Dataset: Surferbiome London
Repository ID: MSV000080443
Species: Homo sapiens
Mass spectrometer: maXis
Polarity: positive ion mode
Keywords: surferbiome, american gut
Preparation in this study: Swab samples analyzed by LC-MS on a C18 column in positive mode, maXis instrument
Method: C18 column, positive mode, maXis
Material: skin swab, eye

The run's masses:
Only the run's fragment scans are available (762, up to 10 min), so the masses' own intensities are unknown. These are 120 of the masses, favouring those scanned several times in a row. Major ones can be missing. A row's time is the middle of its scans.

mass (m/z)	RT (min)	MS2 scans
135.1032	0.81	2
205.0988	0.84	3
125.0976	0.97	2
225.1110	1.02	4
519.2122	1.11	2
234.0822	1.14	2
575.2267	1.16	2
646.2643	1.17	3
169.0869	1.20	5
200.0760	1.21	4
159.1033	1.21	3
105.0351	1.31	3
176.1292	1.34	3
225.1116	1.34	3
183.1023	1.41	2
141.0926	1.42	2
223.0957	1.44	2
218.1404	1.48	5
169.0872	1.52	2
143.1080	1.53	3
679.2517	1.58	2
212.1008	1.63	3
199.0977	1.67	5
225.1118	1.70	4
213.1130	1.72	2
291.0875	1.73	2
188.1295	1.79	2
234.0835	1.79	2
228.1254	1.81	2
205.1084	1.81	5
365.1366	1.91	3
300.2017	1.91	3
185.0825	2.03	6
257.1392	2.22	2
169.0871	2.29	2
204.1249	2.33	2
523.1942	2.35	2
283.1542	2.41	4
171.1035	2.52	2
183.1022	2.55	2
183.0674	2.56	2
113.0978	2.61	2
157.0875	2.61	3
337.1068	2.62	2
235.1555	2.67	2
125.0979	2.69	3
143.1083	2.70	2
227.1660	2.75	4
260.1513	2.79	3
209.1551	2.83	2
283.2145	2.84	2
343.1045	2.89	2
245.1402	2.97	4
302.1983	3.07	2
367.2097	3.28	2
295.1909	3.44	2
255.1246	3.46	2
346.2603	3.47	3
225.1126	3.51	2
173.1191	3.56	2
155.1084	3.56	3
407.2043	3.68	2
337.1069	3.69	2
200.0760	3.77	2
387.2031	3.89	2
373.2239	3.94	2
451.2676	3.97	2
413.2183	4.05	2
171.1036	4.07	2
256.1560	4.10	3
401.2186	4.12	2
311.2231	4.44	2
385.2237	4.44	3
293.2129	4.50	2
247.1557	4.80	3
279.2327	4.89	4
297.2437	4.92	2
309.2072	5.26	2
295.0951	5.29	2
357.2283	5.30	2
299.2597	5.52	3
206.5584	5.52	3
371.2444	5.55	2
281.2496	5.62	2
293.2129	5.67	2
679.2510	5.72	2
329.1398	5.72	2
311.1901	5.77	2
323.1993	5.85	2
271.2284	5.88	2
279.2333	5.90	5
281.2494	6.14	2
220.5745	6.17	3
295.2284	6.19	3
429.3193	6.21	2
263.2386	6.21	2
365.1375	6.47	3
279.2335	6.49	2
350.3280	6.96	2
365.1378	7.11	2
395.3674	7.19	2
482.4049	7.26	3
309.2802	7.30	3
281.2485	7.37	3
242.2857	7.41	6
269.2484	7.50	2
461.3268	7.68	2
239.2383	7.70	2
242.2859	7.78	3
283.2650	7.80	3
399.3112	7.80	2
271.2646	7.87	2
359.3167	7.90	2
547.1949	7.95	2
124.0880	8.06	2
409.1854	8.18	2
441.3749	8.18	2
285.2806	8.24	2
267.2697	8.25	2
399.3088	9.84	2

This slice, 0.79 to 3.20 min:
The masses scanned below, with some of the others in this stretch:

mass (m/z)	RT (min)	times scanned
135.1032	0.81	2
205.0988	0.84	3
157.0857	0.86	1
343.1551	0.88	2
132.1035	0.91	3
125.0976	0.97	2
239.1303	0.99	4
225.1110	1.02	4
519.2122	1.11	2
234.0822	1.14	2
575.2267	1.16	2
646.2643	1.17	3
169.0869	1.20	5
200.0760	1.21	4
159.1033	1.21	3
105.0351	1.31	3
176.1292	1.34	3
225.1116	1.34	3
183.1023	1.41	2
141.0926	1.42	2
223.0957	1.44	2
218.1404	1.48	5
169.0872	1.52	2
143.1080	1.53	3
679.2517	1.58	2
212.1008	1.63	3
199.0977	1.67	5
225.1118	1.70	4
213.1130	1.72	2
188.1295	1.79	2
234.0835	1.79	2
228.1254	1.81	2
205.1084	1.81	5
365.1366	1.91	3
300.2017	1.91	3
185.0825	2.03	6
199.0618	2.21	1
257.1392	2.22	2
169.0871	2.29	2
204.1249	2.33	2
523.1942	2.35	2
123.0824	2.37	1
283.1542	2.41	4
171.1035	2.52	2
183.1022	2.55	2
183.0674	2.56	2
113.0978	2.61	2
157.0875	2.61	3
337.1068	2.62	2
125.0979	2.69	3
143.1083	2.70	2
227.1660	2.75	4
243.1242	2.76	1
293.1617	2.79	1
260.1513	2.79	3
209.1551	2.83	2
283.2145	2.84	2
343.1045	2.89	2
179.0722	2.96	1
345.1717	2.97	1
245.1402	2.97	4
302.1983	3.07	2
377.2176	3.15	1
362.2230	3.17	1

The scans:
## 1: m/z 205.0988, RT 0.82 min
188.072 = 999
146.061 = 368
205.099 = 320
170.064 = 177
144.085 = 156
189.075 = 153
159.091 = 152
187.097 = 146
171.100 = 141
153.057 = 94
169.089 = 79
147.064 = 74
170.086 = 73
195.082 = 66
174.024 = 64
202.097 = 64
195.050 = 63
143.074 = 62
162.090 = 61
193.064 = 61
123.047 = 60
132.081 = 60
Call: Losses from the precursor: NH3 to 188.072. Tentative composition C11H13N2O2+. This scan alone may not settle the call.

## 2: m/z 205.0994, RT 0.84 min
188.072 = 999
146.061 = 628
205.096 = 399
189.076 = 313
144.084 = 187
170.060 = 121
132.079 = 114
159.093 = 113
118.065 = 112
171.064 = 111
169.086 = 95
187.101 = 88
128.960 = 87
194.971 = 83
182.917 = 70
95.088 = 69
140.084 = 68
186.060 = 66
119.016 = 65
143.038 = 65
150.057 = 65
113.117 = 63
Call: Losses from the precursor: NH3 to 188.072, CH2O2 to 159.093. No confident formula. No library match.

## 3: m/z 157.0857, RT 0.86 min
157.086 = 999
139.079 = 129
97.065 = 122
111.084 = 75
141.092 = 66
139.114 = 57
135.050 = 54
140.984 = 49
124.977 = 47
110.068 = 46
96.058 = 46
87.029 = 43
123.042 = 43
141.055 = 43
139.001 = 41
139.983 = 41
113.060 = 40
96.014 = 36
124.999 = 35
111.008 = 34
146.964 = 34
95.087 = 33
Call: Losses from the precursor: C2H4O2 to 97.065. Tentative composition C8H13O3+. Possibly formed in the source.

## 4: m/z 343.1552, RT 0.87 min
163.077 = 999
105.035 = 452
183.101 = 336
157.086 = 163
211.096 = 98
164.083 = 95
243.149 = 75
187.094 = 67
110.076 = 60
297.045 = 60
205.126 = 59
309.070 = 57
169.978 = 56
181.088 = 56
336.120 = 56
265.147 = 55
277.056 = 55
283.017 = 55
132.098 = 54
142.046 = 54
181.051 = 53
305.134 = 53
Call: The ion is C20H23O5+. Some main peaks are unassigned, so the spectrum may be mixed.

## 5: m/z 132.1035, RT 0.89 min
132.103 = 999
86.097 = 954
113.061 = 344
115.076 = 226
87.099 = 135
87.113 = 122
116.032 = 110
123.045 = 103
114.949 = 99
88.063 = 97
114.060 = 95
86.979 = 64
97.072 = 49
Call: Losses from the precursor: NH3 to 115.076, CH2O2 to 86.097. By mass alone: 86.097 C5H12N+. No confident formula. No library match.

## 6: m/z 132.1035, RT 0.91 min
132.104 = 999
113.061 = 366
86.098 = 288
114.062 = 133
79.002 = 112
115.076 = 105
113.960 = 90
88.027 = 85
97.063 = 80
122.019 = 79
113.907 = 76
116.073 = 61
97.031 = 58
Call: Losses from the precursor: NH3 to 115.076, CH2O2 to 86.098. No confident formula. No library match.

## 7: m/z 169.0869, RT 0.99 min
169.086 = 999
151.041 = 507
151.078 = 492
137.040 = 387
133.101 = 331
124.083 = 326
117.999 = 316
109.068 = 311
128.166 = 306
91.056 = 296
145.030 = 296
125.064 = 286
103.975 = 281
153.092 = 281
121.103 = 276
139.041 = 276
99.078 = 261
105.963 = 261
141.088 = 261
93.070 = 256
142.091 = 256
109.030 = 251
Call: Tentative composition C9H13O3+. This scan alone may not settle the call. Some main peaks are unassigned, so the spectrum may be mixed.

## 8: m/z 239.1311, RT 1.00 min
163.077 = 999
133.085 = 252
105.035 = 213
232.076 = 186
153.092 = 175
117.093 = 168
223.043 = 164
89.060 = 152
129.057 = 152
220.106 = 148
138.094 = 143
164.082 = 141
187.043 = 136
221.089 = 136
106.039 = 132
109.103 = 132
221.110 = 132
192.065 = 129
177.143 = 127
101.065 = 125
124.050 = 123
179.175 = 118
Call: By mass alone: 106.039 C5H4N3+, 89.060 C4H9O2+. No confident formula. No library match.

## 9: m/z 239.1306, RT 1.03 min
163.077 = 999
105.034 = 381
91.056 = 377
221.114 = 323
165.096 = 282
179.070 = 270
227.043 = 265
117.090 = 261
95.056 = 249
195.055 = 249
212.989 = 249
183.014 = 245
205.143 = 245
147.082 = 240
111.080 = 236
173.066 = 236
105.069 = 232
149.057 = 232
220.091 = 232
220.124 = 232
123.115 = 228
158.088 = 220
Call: By mass alone: 105.069 C8H9+. No confident formula. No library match.

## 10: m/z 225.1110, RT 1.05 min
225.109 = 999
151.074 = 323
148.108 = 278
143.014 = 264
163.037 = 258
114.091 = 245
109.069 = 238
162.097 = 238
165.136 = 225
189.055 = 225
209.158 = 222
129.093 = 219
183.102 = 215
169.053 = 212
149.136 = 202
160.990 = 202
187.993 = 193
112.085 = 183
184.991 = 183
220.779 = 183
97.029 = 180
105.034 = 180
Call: Tentative composition C10H18NaO4+. This spectrum alone may not be enough to confirm it. Some main peaks are unassigned, so the spectrum may be mixed.

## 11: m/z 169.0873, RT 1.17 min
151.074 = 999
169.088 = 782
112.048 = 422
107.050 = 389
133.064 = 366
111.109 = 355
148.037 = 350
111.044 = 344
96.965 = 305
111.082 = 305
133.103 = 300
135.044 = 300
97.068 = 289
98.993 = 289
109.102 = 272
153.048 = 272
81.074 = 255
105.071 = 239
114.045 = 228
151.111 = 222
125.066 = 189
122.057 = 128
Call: Losses from the precursor: CH2O2 + H2O to 105.071. By mass alone: 111.044 C6H7O2+. No confident formula. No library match.

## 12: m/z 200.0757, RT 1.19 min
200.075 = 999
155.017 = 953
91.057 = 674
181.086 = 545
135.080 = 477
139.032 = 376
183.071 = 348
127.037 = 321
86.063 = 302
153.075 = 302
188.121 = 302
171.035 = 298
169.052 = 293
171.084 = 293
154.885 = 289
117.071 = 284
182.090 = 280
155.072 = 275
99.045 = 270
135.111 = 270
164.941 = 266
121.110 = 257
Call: Losses from the precursor: C2H7N to 155.017. By mass alone: 99.045 C5H7O2+. No confident formula. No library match.

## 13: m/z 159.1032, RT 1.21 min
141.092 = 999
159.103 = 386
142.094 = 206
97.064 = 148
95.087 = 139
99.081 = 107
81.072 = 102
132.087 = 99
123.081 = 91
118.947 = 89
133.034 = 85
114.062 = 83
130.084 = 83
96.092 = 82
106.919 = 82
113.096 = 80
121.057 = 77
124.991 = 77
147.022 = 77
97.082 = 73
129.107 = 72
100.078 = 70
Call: Losses from the precursor: H2O to 141.092, C2H4O2 to 99.081, CH2O2 + H2O to 95.087. No confident formula. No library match.

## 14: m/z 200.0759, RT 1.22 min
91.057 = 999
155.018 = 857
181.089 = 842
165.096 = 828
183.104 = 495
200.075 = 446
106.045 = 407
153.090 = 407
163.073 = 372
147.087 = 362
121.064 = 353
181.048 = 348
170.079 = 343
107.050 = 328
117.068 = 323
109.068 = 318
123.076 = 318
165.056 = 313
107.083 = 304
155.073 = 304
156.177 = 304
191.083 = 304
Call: Losses from the precursor: C2H7N to 155.018. No confident formula. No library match.

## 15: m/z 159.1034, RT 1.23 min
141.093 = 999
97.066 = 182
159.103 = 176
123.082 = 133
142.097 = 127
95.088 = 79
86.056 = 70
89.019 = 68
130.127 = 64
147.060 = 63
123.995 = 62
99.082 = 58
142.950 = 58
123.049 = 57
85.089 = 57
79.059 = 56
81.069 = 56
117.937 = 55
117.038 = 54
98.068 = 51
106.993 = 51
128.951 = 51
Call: Losses from the precursor: H2O to 141.093, 2 H2O to 123.082. No confident formula. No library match.

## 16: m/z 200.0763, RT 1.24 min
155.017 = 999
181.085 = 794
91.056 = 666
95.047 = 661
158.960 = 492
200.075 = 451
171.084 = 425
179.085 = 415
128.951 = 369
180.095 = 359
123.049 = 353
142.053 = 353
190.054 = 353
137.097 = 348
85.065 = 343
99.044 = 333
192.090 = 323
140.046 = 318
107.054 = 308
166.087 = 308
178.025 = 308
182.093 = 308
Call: Losses from the precursor: H2S to 166.087, C2H7N to 155.017. No confident formula. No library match.

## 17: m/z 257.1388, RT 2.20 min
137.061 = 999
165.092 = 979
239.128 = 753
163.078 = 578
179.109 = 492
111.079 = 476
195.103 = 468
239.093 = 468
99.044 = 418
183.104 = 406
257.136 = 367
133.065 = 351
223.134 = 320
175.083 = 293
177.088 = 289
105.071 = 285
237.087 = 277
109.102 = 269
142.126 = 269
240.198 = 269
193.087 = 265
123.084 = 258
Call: Losses from the precursor: H2O to 239.128, C6H10O4 to 111.079. Tentative composition C13H21O5+. Some main peaks are unassigned, so the spectrum may be mixed.

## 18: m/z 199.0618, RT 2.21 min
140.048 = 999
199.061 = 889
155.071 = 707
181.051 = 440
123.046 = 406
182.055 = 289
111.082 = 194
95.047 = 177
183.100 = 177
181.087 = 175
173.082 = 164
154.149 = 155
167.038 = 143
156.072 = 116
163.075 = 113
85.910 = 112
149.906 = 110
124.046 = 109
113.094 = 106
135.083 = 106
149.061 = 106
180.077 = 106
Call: Losses from the precursor: H2O to 181.051, CO2 to 155.071. No confident formula. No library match.

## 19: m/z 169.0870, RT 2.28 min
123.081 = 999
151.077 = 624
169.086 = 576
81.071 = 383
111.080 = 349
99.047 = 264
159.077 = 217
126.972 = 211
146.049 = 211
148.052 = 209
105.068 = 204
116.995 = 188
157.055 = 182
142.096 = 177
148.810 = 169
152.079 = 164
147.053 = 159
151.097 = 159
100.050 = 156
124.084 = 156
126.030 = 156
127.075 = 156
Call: Losses from the precursor: C2H2O to 127.075, CH2O2 to 123.081. Tentative composition C9H13O3+.

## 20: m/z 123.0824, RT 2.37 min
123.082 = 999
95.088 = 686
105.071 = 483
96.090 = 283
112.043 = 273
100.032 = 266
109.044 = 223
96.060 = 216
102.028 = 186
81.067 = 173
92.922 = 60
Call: Losses from the precursor: H2O to 105.071, CO to 95.088. No confident formula. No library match.

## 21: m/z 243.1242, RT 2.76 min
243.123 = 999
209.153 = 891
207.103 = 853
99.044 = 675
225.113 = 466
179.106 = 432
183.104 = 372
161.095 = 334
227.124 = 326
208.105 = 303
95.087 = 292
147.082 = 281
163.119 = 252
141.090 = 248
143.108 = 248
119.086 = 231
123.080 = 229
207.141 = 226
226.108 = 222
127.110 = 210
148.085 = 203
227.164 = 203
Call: Losses from the precursor: H2O to 225.113, CH2O2 + H2O to 179.106. By mass alone: 119.086 C9H11+. No confident formula. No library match.

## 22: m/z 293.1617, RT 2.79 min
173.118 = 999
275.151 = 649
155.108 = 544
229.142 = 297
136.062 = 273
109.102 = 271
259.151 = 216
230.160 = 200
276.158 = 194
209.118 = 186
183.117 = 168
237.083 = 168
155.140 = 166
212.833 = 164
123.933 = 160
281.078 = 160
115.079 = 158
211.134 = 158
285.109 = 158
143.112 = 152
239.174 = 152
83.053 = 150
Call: Losses from the precursor: H2O to 275.151. No confident formula. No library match.

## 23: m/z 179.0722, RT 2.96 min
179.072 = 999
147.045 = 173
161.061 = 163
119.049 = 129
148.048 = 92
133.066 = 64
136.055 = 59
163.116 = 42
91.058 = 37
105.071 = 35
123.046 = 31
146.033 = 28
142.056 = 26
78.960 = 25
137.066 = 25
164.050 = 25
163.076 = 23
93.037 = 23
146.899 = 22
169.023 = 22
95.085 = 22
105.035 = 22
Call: Losses from the precursor: H2O to 161.061, CH4O to 147.045, CH2O2 to 133.066, C2H4O2 to 119.049. No confident formula. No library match.

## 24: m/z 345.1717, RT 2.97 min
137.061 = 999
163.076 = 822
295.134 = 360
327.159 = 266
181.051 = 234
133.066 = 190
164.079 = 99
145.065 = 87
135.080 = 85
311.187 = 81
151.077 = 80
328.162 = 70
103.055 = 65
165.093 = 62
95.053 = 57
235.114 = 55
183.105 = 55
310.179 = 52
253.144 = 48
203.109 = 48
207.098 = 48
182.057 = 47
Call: Losses from the precursor: H2O to 327.159. The ion is C20H25O5+. This scan alone may not settle the call.

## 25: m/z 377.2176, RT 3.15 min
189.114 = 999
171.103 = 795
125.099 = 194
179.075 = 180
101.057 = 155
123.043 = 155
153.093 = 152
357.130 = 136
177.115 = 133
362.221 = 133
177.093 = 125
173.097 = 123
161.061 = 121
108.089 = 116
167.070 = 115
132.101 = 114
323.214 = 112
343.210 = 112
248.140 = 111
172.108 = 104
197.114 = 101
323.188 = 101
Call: Tentative composition C18H33O8+.

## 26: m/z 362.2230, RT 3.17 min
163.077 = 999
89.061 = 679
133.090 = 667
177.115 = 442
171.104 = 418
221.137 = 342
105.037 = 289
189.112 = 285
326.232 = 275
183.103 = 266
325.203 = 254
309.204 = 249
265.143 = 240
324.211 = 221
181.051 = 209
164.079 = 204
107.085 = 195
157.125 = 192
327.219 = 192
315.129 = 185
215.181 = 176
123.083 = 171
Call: By mass alone: 107.085 C8H11+. No confident formula. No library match.

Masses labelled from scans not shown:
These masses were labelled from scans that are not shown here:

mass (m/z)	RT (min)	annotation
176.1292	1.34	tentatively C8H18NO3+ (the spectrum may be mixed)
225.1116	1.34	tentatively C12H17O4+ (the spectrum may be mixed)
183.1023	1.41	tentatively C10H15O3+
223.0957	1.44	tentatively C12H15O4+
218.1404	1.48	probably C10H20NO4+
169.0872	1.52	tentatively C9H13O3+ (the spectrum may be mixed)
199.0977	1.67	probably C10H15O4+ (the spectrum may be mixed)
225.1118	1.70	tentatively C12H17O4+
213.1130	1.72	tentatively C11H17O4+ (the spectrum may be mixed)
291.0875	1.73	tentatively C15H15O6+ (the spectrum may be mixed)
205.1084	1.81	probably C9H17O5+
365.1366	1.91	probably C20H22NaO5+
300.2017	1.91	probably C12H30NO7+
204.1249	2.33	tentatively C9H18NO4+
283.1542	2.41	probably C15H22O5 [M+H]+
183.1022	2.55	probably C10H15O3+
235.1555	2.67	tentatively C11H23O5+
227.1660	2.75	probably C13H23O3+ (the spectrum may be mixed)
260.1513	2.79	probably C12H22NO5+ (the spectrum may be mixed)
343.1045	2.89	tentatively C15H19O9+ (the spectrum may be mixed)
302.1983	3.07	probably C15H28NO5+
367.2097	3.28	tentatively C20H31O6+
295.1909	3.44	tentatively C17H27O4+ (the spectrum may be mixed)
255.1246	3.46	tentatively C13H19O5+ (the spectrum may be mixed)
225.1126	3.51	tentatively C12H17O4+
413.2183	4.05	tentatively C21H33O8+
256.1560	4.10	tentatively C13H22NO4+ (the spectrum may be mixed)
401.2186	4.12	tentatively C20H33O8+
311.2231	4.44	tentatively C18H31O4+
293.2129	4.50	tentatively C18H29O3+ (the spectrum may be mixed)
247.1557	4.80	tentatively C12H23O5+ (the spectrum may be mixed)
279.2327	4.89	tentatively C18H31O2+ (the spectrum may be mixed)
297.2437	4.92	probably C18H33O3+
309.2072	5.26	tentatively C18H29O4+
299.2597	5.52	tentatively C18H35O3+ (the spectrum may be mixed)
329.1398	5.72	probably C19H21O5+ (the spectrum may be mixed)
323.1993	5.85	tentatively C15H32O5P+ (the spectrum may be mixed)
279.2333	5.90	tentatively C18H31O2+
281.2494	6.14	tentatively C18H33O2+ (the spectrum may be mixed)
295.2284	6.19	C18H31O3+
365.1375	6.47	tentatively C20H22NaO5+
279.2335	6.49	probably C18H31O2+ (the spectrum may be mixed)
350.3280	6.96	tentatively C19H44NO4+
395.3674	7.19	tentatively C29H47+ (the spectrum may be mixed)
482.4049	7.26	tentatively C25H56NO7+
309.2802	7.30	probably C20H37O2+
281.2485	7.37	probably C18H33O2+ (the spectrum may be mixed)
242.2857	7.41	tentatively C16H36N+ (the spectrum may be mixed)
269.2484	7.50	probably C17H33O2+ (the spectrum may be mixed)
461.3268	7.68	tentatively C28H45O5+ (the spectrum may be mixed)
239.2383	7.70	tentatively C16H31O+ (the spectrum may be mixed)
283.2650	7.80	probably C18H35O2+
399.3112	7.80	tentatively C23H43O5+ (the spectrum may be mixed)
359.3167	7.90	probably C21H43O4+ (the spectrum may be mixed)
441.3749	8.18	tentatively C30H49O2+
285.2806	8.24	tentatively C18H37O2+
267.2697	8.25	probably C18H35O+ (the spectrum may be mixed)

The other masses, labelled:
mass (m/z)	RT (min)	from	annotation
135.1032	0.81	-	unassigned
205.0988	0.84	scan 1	tentatively C11H13N2O2+
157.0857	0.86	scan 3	tentatively C8H13O3+
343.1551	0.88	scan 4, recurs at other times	probably C20H23O5+ (the spectrum may be mixed) (perhaps background, or a peak's tail)
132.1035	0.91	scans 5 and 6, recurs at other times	unassigned (perhaps background, or a peak's tail)
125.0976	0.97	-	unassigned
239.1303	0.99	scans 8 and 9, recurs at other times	unassigned (perhaps background, or a peak's tail)
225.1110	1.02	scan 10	tentatively C10H18NaO4+ (the spectrum may be mixed)
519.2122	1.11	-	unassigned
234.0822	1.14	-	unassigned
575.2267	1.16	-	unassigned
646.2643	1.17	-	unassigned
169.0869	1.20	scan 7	tentatively C9H13O3+ (the spectrum may be mixed)
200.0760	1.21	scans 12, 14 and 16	unassigned
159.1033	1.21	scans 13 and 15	unassigned
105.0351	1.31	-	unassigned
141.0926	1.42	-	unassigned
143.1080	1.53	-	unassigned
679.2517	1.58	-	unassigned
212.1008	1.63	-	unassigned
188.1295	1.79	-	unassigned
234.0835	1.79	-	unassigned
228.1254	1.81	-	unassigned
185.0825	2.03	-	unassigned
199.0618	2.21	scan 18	unassigned
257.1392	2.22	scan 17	tentatively C13H21O5+ (the spectrum may be mixed)
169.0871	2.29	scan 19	tentatively C9H13O3+
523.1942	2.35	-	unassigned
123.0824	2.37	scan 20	unassigned
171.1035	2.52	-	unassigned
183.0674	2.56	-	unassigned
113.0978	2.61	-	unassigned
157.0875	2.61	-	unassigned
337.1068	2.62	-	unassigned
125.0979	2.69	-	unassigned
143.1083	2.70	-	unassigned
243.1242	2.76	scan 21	unassigned
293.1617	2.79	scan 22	unassigned
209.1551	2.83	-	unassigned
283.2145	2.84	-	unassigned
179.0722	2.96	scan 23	unassigned
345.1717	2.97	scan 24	probably C20H25O5+
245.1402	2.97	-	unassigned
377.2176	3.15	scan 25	tentatively C18H33O8+
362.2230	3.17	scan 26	unassigned
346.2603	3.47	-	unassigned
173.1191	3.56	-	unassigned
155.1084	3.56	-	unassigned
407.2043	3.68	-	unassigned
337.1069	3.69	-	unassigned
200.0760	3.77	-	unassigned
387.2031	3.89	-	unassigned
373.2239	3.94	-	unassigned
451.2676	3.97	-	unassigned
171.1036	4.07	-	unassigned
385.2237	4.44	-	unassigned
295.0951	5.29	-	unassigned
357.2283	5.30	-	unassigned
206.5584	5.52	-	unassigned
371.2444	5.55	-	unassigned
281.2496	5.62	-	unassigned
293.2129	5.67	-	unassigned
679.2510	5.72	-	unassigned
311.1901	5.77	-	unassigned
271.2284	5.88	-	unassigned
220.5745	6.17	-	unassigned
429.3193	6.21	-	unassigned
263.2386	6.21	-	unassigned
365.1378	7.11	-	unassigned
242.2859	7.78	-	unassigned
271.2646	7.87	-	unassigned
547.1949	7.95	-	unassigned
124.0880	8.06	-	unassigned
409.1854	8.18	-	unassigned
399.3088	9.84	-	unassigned